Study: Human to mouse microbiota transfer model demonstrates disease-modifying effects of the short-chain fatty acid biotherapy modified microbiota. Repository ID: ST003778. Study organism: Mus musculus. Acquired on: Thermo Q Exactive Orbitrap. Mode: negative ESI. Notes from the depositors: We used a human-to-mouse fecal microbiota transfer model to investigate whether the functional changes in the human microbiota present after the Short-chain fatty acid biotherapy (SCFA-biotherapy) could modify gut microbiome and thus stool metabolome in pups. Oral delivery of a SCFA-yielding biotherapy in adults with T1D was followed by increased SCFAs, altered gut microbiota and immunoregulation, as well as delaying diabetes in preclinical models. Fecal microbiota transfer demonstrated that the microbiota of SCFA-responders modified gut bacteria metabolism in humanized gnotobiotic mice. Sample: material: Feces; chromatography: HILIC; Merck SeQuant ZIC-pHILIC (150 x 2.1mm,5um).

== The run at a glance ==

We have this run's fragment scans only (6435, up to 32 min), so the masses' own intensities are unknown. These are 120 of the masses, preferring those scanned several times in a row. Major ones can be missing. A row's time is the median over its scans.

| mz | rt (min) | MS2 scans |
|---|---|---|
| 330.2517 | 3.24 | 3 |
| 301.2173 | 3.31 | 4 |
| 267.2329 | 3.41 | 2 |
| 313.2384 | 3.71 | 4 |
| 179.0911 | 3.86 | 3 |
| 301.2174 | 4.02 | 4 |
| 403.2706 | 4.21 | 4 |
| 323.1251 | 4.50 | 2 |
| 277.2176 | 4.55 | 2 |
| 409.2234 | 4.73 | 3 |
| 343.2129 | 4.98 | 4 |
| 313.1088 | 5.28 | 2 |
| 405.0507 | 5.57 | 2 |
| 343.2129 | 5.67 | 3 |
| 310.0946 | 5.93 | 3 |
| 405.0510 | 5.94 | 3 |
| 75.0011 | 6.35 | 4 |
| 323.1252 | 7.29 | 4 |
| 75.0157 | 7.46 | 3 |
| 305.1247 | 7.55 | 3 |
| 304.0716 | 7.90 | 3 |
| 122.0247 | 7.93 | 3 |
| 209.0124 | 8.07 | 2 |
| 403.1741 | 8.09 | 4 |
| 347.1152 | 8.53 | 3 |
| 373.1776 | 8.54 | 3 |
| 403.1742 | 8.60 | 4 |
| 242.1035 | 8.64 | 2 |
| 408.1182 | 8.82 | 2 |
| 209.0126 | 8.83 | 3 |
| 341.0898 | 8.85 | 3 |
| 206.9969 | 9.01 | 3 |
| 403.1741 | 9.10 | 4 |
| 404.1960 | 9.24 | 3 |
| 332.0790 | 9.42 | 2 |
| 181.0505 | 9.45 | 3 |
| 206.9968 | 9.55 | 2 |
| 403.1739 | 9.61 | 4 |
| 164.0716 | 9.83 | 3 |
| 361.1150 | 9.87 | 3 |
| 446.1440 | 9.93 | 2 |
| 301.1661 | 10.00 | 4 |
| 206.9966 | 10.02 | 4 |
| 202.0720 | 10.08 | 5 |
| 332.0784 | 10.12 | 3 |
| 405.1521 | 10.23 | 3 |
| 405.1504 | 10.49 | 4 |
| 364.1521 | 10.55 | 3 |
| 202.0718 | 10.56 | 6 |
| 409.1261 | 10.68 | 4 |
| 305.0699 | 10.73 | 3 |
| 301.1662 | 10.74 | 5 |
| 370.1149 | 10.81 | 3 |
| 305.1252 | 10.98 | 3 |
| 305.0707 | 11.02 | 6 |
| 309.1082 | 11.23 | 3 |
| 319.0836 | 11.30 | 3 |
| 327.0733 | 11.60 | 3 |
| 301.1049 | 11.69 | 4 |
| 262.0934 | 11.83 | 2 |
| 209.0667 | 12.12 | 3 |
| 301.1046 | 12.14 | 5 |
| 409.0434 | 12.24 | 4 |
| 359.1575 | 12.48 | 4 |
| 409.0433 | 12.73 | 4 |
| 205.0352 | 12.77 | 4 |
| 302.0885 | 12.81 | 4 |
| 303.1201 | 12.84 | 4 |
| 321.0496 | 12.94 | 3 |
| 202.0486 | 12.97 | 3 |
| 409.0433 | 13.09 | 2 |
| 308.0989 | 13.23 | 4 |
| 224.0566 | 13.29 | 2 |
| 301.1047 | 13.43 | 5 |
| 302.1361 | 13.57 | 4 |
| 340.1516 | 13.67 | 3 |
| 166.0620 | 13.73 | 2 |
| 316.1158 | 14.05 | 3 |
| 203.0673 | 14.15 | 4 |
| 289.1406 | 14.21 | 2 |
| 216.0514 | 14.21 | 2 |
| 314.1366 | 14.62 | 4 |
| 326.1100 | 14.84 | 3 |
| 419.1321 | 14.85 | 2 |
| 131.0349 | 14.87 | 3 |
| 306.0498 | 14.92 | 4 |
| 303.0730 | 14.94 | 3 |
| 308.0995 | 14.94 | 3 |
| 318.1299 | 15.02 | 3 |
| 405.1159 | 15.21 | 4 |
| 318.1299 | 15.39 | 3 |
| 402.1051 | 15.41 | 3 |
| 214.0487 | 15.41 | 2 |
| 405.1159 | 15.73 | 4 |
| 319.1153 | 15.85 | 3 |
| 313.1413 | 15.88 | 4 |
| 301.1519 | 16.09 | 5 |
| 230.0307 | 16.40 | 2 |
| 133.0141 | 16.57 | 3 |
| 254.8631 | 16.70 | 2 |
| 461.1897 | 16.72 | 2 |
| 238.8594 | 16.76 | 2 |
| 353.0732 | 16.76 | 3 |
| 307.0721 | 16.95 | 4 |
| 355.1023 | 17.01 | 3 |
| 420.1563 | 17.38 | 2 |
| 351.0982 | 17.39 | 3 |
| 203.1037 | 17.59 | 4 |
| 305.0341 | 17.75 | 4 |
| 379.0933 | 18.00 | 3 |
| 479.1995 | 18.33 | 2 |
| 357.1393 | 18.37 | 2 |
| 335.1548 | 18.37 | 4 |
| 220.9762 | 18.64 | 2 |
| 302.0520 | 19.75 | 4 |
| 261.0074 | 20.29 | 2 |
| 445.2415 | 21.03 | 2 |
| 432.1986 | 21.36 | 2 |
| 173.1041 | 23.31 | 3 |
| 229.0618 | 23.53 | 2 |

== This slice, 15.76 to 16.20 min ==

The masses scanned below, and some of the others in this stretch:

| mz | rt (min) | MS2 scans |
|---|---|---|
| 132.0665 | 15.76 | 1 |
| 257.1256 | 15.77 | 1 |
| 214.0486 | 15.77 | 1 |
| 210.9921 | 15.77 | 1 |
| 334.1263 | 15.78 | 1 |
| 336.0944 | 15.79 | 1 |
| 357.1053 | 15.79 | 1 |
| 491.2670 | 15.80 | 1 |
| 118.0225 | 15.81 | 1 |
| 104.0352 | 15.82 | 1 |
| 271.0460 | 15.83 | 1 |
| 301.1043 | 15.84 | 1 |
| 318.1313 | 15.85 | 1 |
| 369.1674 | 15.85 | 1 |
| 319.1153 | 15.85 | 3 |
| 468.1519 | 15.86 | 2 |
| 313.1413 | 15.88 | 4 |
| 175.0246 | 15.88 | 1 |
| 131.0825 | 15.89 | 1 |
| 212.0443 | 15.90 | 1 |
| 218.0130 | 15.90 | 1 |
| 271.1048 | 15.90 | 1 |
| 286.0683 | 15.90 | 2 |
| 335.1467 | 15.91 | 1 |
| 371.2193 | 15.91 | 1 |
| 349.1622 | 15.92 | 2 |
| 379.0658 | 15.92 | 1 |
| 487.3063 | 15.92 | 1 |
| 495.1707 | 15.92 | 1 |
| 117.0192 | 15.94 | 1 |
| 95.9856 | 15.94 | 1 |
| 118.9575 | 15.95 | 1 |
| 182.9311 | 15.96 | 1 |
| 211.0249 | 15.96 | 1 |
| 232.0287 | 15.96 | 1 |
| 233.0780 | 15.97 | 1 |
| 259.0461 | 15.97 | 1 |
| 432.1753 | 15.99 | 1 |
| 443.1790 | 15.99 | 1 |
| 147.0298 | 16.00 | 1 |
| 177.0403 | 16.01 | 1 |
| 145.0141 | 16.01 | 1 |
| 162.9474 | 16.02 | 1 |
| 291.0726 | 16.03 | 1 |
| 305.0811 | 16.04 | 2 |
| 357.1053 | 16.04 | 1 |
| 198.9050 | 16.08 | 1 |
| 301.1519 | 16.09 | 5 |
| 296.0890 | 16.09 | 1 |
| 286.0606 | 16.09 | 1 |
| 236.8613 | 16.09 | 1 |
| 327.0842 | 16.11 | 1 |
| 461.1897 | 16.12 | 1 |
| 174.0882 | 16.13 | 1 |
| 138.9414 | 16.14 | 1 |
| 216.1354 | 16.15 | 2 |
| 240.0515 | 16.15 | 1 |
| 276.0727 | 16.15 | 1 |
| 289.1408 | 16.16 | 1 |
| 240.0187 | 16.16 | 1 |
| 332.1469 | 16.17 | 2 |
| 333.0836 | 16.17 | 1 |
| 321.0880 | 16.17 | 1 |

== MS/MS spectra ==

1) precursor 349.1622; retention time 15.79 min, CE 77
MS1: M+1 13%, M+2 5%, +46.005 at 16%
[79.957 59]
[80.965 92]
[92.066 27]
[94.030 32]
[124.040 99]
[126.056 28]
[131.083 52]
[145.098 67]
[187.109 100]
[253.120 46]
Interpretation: Tentative formulas, best first: C15H29N2O3S2- 0.09. Losses from the precursor: C6H10O5 to 187.109. By mass alone: 145.098 C6H13N2O2-, 131.083 C5H11N2O2-, 126.056 C6H8NO2-, 124.040 C6H6NO2-, 94.030 C5H4NO-.

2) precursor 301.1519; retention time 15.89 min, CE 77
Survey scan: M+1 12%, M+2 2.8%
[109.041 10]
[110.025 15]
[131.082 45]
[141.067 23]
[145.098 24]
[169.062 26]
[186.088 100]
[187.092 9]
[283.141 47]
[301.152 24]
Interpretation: Ion formula C12H21N4O5-; adduct and structure open. Likely class: Carboxylic acids and derivatives.
Peak formulas, by exact mass:
- 109.041 = C5H5N2O- (loss of C7H16N2O4)
- 110.025 = C5H4NO2- (loss of C7H17N3O3)
- 131.082 = C5H11N2O2- (loss of C7H10N2O3)
- 141.067 = C6H9N2O2- (loss of C6H12N2O3)
- 145.098 = C6H13N2O2- (loss of C6H8N2O3)
- 169.062 = C7H9N2O3- (loss of C5H12N2O2)
- 186.088 = C7H12N3O3- (loss of C5H9NO2)
- 283.141 = C12H19N4O4- (loss of H2O)
- 301.152 = C12H21N4O5- precursor

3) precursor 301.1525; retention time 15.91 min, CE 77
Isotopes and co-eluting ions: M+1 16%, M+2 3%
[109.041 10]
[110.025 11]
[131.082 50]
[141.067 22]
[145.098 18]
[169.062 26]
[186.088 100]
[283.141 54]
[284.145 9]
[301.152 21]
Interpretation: Ion formula C12H21N4O5-; adduct and structure open. Likely class: Carboxylic acids and derivatives.
Peak formulas, by exact mass:
- 109.041 = C5H5N2O- (loss of C7H16N2O4)
- 110.025 = C5H4NO2- (loss of C7H17N3O3)
- 131.082 = C5H11N2O2- (loss of C7H10N2O3)
- 141.067 = C6H9N2O2- (loss of C6H12N2O3)
- 145.098 = C6H13N2O2- (loss of C6H8N2O3)
- 169.062 = C7H9N2O3- (loss of C5H12N2O2)
- 186.088 = C7H12N3O3- (loss of C5H9NO2)
- 283.141 = C12H19N4O4- (loss of H2O)
- 301.152 = C12H21N4O5- precursor

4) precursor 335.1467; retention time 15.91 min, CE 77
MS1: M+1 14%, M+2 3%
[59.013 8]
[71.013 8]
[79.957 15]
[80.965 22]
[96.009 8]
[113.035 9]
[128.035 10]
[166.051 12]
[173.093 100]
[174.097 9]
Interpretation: Tentative formulas, best first: C14H27N2O3S2- 0.15; C14H19N6O4- 0.10. Losses from the precursor: C6H10O5 to 173.093. By mass alone: 173.093 C7H13N2O3-, 128.035 C5H6NO3-, 113.035 C4H5N2O2-, 96.009 C4H2NO2-, 71.013 C3H3O2-, 59.013 C2H3O2-.

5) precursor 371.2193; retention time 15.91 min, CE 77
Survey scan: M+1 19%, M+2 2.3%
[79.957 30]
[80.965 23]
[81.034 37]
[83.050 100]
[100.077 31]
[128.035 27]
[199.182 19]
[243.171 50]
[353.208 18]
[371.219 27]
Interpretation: Ion C18H31N2O6-, likely [M-H]- of C18H32N2O6; structure open.
Candidates for C18H32N2O6 [M-H]-, with the chance of each:
- O=C(O)CCCCC(=O)NCCCCCCNC(=O)CCCCC(=O)O 52%
- something else 48%
Peak formulas, by exact mass:
- 81.034 = C5H5O-
- 83.050 = C5H7O-
- 100.077 = C5H10NO-
- 128.035 = C5H6NO3-
- 199.182 = C11H23N2O- (loss of C7H8O5)
- 243.171 = C12H23N2O3- (loss of C6H8O3)
- 353.208 = C18H29N2O5- (loss of H2O)
- 371.219 = C18H31N2O6- precursor

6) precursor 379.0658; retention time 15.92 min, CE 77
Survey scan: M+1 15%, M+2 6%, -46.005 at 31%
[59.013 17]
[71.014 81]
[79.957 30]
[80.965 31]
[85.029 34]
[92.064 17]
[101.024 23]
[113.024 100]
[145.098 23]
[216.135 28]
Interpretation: By mass alone: 145.098 C6H13N2O2-, 113.024 C5H5O3-, 101.024 C4H5O3-, 85.029 C4H5O2-, 71.014 C3H3O2-, 59.013 C2H3O2-. Often a marker: 113.024 (hexuronic acid or hexose fragment); isomers are possible.

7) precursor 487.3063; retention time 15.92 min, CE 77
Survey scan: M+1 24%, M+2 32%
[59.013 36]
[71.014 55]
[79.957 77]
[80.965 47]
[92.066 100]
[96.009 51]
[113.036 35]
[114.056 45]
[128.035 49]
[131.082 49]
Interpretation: By mass alone: 131.082 C5H11N2O2-, 128.035 C5H6NO3-, 114.056 C5H8NO2-, 113.036 C4H5N2O2-, 96.009 C4H2NO2-, 71.014 C3H3O2-, 59.013 C2H3O2-.

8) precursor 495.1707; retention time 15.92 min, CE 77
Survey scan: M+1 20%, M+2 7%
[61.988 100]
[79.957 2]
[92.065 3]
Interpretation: Tentative formulas, best first: C25H27N4O5S- 0.35.

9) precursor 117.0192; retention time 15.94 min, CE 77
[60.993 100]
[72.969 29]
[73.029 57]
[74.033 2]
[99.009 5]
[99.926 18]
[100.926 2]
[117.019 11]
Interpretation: Ion C4H5O4-, likely [M-H]- of C4H6O4; structure open.
Peak formulas, by exact mass:
- 60.993 = CHO3- (loss of C3H4O)
- 73.029 = C3H5O2- (loss of CO2)
- 99.009 = C4H3O3- (loss of H2O)
- 117.019 = C4H5O4- precursor

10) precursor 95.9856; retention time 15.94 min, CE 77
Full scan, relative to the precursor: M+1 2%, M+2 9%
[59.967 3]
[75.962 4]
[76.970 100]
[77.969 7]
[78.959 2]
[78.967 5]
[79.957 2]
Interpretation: Likely inorganic or metal-containing ion.

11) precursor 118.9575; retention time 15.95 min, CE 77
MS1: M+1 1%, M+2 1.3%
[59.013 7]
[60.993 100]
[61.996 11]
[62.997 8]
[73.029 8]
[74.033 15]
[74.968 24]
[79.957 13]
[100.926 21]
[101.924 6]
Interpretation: Losses from the precursor: CO2 to 74.968.

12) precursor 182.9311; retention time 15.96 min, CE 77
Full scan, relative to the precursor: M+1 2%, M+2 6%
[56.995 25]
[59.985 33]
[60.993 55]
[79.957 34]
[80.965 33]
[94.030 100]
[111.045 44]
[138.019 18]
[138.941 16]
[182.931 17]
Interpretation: Losses from the precursor: CO2 to 138.941.

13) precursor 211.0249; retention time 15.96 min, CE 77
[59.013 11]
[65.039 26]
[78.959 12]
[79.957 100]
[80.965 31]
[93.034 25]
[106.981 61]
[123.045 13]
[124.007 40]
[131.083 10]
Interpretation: Best ion formula, uncertain: C9H7O6-. Much of the strong signal is not assigned to this ion. The spectrum may be mixed.

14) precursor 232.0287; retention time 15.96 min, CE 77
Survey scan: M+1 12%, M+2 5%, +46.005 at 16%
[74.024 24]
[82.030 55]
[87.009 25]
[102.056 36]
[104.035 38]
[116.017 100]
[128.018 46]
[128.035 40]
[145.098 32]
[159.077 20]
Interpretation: Ion C8H10NO5S-, likely [M-H]- of C8H11NO5S; structure open.
Peak formulas, by exact mass:
- 74.024 = C2H4NO2- (loss of C6H6O3S)
- 82.030 = C4H4NO- (loss of C4H6O4S)
- 87.009 = C3H3O3- (loss of C5H7NO2S)
- 102.056 = C4H8NO2- (loss of C4H2O3S)
- 104.035 = C3H6NO3- (loss of C5H4O2S)
- 116.017 = C4H6NOS- (loss of C4H4O4)
- 128.018 = C5H6NOS- (loss of C3H4O4)
- 128.035 = C5H6NO3- (loss of C3H4O2S)

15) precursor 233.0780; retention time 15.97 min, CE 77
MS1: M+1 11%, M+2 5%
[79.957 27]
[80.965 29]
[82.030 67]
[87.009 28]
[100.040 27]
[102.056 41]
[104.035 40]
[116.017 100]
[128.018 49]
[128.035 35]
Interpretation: Losses from the precursor: C5H7NO3 to 104.035. By mass alone: 128.035 C5H6NO3-, 104.035 C3H6NO3-, 102.056 C4H8NO2-, 100.040 C4H6NO2-, 87.009 C3H3O3-, 82.030 C4H4NO-.

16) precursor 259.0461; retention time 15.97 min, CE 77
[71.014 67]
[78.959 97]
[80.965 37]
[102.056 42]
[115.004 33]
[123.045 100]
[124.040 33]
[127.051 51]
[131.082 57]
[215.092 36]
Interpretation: Best ion formula, uncertain: C10H11O8-. Much of the strong signal is not assigned to this ion. The spectrum may be mixed.

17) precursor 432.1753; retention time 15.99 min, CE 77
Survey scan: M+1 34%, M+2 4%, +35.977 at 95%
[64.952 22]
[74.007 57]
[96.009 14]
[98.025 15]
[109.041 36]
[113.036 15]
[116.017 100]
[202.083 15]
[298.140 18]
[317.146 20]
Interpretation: By mass alone: 113.036 C4H5N2O2-, 109.041 C5H5N2O-, 98.025 C4H4NO2-, 96.009 C4H2NO2-.

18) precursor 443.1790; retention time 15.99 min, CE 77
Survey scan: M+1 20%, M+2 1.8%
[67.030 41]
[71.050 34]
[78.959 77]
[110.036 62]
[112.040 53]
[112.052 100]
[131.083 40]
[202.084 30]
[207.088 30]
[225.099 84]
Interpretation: By mass alone: 131.083 C5H11N2O2-, 112.052 C4H6N3O-, 112.040 C5H6NO2-, 110.036 C4H4N3O-, 71.050 C4H7O-, 67.030 C3H3N2-.

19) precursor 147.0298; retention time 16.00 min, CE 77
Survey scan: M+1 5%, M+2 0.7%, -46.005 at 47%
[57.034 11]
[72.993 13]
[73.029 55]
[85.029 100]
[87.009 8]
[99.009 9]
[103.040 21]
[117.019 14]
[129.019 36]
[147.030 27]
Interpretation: Ion formula C5H7O5-; adduct and structure open. May be an in-source fragment.
Peak formulas, by exact mass:
- 57.034 = C3H5O- (loss of C2H2O4)
- 72.993 = C2HO3- (loss of C3H6O2)
- 73.029 = C3H5O2- (loss of C2H2O3)
- 85.029 = C4H5O2- (loss of CH2O3)
- 87.009 = C3H3O3- (loss of C2H4O2)
- 99.009 = C4H3O3- (loss of CH4O2)
- 103.040 = C4H7O3- (loss of CO2)
- 117.019 = C4H5O4- (loss of CH2O)
- 129.019 = C5H5O4- (loss of H2O)
- 147.030 = C5H7O5- precursor

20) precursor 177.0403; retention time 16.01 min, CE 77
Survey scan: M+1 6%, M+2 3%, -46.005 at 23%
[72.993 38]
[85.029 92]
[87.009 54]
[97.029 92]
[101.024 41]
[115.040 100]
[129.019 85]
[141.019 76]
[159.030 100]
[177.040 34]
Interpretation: Ion formula C6H9O6-; adduct and structure open.
Peak formulas, by exact mass:
- 72.993 = C2HO3- (loss of C4H8O3)
- 85.029 = C4H5O2- (loss of C2H4O4)
- 87.009 = C3H3O3- (loss of C3H6O3)
- 97.029 = C5H5O2- (loss of CH4O4)
- 101.024 = C4H5O3- (loss of C2H4O3)
- 115.040 = C5H7O3- (loss of CH2O3)
- 129.019 = C5H5O4- (loss of CH4O2)
- 141.019 = C6H5O4- (loss of 2 H2O)
- 159.030 = C6H7O5- (loss of H2O)
- 177.040 = C6H9O6- precursor

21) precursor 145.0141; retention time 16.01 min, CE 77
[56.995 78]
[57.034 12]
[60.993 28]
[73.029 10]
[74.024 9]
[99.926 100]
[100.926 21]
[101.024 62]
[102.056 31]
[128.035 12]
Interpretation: Best ion formula, uncertain: C5H5O5-. The call may need more than this one scan. Much of the strong signal is not assigned to this ion. The spectrum may be mixed.

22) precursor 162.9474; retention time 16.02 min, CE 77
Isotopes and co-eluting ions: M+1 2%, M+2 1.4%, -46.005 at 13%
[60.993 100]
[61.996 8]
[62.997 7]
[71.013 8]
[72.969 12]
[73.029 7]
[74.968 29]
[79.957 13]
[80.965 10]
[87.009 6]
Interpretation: No confident match or formula.

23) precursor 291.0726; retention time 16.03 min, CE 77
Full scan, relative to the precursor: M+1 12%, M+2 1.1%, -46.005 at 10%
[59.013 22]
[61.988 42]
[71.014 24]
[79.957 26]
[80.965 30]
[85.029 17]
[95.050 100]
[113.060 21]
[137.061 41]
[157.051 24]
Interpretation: Tentative formulas, best first: C12H11N4O5- 0.54. Under C12H11N4O5-: fragment formulas: 137.061 C8H9O2-, 95.050 C6H7O-, 85.029 C4H5O2-, 71.014 C3H3O2-, 59.013 C2H3O2-.

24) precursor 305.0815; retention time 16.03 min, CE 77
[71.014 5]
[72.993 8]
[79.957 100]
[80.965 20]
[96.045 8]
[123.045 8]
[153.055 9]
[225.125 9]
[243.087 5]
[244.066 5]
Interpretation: Ion C11H17N2O6S-, likely [M-H]- of C11H18N2O6S; structure open. The spectrum may be mixed.
Peak formulas, by exact mass:
- 71.014 = C3H3O2-
- 72.993 = C2HO3-
- 80.965 = HO3S-
- 96.045 = C5H6NO-
- 123.045 = C7H7O2- (loss of C4H10N2O4S)
- 153.055 = C8H9O3- (loss of C3H8N2O3S)
- 225.125 = C11H17N2O3- (loss of SO3)
- 243.087 = C11H15O6- (loss of H2N2S)

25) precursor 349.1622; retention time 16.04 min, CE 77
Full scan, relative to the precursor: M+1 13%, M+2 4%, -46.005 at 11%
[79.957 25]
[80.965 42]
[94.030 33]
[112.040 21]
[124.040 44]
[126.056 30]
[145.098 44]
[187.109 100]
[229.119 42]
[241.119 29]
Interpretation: Tentative formulas, best first: C15H29N2O3S2- 0.10. Losses from the precursor: C6H10O5 to 187.109. By mass alone: 145.098 C6H13N2O2-, 126.056 C6H8NO2-, 124.040 C6H6NO2-, 112.040 C5H6NO2-, 94.030 C5H4NO-.

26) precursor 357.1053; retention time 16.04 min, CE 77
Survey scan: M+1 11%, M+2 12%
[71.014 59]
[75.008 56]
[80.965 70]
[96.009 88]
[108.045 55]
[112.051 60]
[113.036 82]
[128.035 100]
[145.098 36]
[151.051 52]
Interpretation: Tentative formulas, best first: C13H17N4O8- 0.81. Under C13H17N4O8-: peaks explained: 151.051 C7H7N2O2-, 145.098 C6H13N2O2-, 128.035 C5H6NO3-, 113.036 C4H5N2O2-, 112.051 C4H6N3O-, 108.045 C6H6NO-, 96.009 C4H2NO2-, 75.008 C2H3O3-, 71.014 C3H3O2-.

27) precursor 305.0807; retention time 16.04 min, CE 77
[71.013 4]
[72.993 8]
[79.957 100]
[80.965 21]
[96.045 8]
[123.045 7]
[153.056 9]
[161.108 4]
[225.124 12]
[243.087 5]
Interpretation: Ion C11H17N2O6S-, likely [M-H]- of C11H18N2O6S; structure open. The spectrum may be mixed.
Peak formulas, by exact mass:
- 71.013 = C3H3O2-
- 72.993 = C2HO3-
- 80.965 = HO3S-
- 96.045 = C5H6NO-
- 123.045 = C7H7O2- (loss of C4H10N2O4S)
- 153.056 = C8H9O3- (loss of C3H8N2O3S)
- 225.124 = C11H17N2O3- (loss of SO3)
- 243.087 = C11H15O6- (loss of H2N2S)

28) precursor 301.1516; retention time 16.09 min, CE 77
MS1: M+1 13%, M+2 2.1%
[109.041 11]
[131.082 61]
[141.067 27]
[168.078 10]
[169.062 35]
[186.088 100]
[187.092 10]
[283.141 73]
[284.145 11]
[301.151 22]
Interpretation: Ion formula C12H21N4O5-; adduct and structure open. Likely class: Carboxylic acids and derivatives.
Peak formulas, by exact mass:
- 109.041 = C5H5N2O- (loss of C7H16N2O4)
- 131.082 = C5H11N2O2- (loss of C7H10N2O3)
- 141.067 = C6H9N2O2- (loss of C6H12N2O3)
- 168.078 = C7H10N3O2- (loss of C5H11NO3)
- 169.062 = C7H9N2O3- (loss of C5H12N2O2)
- 186.088 = C7H12N3O3- (loss of C5H9NO2)
- 283.141 = C12H19N4O4- (loss of H2O)
- 301.151 = C12H21N4O5- precursor

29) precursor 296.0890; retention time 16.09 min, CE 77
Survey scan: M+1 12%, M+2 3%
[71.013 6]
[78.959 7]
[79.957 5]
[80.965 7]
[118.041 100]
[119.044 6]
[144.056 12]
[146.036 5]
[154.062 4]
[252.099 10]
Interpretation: Best ion formula, uncertain: C12H14N3O6-.
Peak formulas, by exact mass:
- 71.013 = C3H3O2-
- 118.041 = C6H4N3- (loss of C6H10O6)
- 144.056 = C8H6N3- (loss of C4H8O6)
- 146.036 = C7H4N3O- (loss of C5H10O5)
- 154.062 = C6H8N3O2- (loss of C6H6O4)
- 252.099 = C11H14N3O4- (loss of CO2)

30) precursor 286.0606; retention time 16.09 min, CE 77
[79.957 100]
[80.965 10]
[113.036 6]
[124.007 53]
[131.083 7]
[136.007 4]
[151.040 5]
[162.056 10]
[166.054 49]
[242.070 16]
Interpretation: Best ion formula, uncertain: C8H16NO8S-. The spectrum may be mixed.
Peak formulas, by exact mass:
- 80.965 = HO3S-
- 124.007 = C2H6NO3S- (loss of C6H10O5)
- 136.007 = C3H6NO3S- (loss of C5H10O5)
- 151.040 = C8H7O3-
- 166.054 = C5H12NO3S- (loss of C3H4O5)
- 242.070 = C7H16NO6S- (loss of CO2)

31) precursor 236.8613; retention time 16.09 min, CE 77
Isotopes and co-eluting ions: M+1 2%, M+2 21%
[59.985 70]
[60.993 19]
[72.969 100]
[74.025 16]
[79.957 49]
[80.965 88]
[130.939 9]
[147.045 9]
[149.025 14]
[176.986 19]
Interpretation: Unassigned.

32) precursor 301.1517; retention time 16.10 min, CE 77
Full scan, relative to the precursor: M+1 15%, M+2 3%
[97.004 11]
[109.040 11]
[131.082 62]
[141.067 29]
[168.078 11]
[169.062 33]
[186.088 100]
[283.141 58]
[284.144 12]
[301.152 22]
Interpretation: Ion formula C12H21N4O5-; adduct and structure open. Likely class: Carboxylic acids and derivatives.
Peak formulas, by exact mass:
- 97.004 = C3HN2O2-
- 109.040 = C5H5N2O- (loss of C7H16N2O4)
- 131.082 = C5H11N2O2- (loss of C7H10N2O3)
- 141.067 = C6H9N2O2- (loss of C6H12N2O3)
- 168.078 = C7H10N3O2- (loss of C5H11NO3)
- 169.062 = C7H9N2O3- (loss of C5H12N2O2)
- 186.088 = C7H12N3O3- (loss of C5H9NO2)
- 283.141 = C12H19N4O4- (loss of H2O)
- 301.152 = C12H21N4O5- precursor

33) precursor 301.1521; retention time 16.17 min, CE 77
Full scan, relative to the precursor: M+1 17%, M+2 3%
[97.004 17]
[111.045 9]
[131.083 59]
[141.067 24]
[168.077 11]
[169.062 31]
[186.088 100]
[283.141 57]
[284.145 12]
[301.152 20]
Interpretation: Ion formula C12H21N4O5-; adduct and structure open. Likely class: Carboxylic acids and derivatives.
Peak formulas, by exact mass:
- 97.004 = C3HN2O2-
- 111.045 = C6H7O2- (loss of C6H14N4O3)
- 131.083 = C5H11N2O2- (loss of C7H10N2O3)
- 141.067 = C6H9N2O2- (loss of C6H12N2O3)
- 168.077 = C7H10N3O2- (loss of C5H11NO3)
- 169.062 = C7H9N2O3- (loss of C5H12N2O2)
- 186.088 = C7H12N3O3- (loss of C5H9NO2)
- 283.141 = C12H19N4O4- (loss of H2O)
- 301.152 = C12H21N4O5- precursor

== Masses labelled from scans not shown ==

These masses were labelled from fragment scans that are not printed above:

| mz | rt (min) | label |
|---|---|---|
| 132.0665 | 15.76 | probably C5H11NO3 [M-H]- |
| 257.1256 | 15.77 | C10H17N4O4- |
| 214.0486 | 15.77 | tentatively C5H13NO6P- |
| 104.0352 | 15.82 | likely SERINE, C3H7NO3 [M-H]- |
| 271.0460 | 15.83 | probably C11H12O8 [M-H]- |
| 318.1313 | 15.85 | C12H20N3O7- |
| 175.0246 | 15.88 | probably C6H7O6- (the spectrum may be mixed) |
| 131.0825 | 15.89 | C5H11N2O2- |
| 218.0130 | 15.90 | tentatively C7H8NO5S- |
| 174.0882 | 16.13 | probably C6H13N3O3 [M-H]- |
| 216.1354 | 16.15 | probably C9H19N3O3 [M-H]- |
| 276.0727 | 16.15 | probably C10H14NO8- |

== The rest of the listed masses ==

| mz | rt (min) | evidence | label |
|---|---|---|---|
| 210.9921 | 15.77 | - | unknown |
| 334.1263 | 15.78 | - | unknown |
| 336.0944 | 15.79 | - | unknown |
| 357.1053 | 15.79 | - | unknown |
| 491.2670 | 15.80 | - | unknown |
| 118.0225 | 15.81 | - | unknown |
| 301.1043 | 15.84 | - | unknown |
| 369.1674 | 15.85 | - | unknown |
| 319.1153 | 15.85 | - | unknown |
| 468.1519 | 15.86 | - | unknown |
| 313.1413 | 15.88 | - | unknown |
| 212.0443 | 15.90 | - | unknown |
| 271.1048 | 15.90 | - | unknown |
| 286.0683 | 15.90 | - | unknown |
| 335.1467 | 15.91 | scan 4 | unknown |
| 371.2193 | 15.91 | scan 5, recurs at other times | probably C18H32N2O6 [M-H]- (perhaps background, or a peak's tail) |
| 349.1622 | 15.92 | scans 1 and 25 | unknown |
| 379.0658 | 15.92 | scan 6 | unknown |
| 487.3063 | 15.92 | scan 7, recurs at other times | unknown (perhaps background, or a peak's tail) |
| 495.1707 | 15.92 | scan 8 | unknown |
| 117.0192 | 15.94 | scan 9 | probably C4H6O4 [M-H]- |
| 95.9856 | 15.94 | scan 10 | probably an inorganic or metal-containing ion |
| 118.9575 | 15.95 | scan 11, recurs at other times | unknown (perhaps background, or a peak's tail) |
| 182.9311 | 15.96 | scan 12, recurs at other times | unknown (perhaps background, or a peak's tail) |
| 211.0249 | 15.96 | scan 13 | tentatively C9H7O6- (the spectrum may be mixed) |
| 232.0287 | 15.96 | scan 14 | probably C8H11NO5S [M-H]- |
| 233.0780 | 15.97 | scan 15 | unknown |
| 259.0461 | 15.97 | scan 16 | tentatively C10H11O8- (the spectrum may be mixed) |
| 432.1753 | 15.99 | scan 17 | unknown |
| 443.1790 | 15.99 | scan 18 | unknown |
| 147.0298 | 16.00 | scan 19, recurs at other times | probably C5H7O5- (perhaps background, or a peak's tail) |
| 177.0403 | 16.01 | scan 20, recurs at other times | C6H9O6- (perhaps background, or a peak's tail) |
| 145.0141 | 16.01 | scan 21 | tentatively C5H5O5- (the spectrum may be mixed) |
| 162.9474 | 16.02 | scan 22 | unknown |
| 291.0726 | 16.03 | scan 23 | unknown |
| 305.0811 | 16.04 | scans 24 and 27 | probably C11H18N2O6S [M-H]- (the spectrum may be mixed) |
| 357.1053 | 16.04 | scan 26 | unknown |
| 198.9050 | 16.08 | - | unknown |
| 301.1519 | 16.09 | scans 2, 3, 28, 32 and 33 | C12H21N4O5- |
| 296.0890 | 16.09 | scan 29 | tentatively C12H14N3O6- |
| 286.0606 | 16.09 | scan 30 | tentatively C8H16NO8S- (the spectrum may be mixed) |
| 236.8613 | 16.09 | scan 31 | unknown |
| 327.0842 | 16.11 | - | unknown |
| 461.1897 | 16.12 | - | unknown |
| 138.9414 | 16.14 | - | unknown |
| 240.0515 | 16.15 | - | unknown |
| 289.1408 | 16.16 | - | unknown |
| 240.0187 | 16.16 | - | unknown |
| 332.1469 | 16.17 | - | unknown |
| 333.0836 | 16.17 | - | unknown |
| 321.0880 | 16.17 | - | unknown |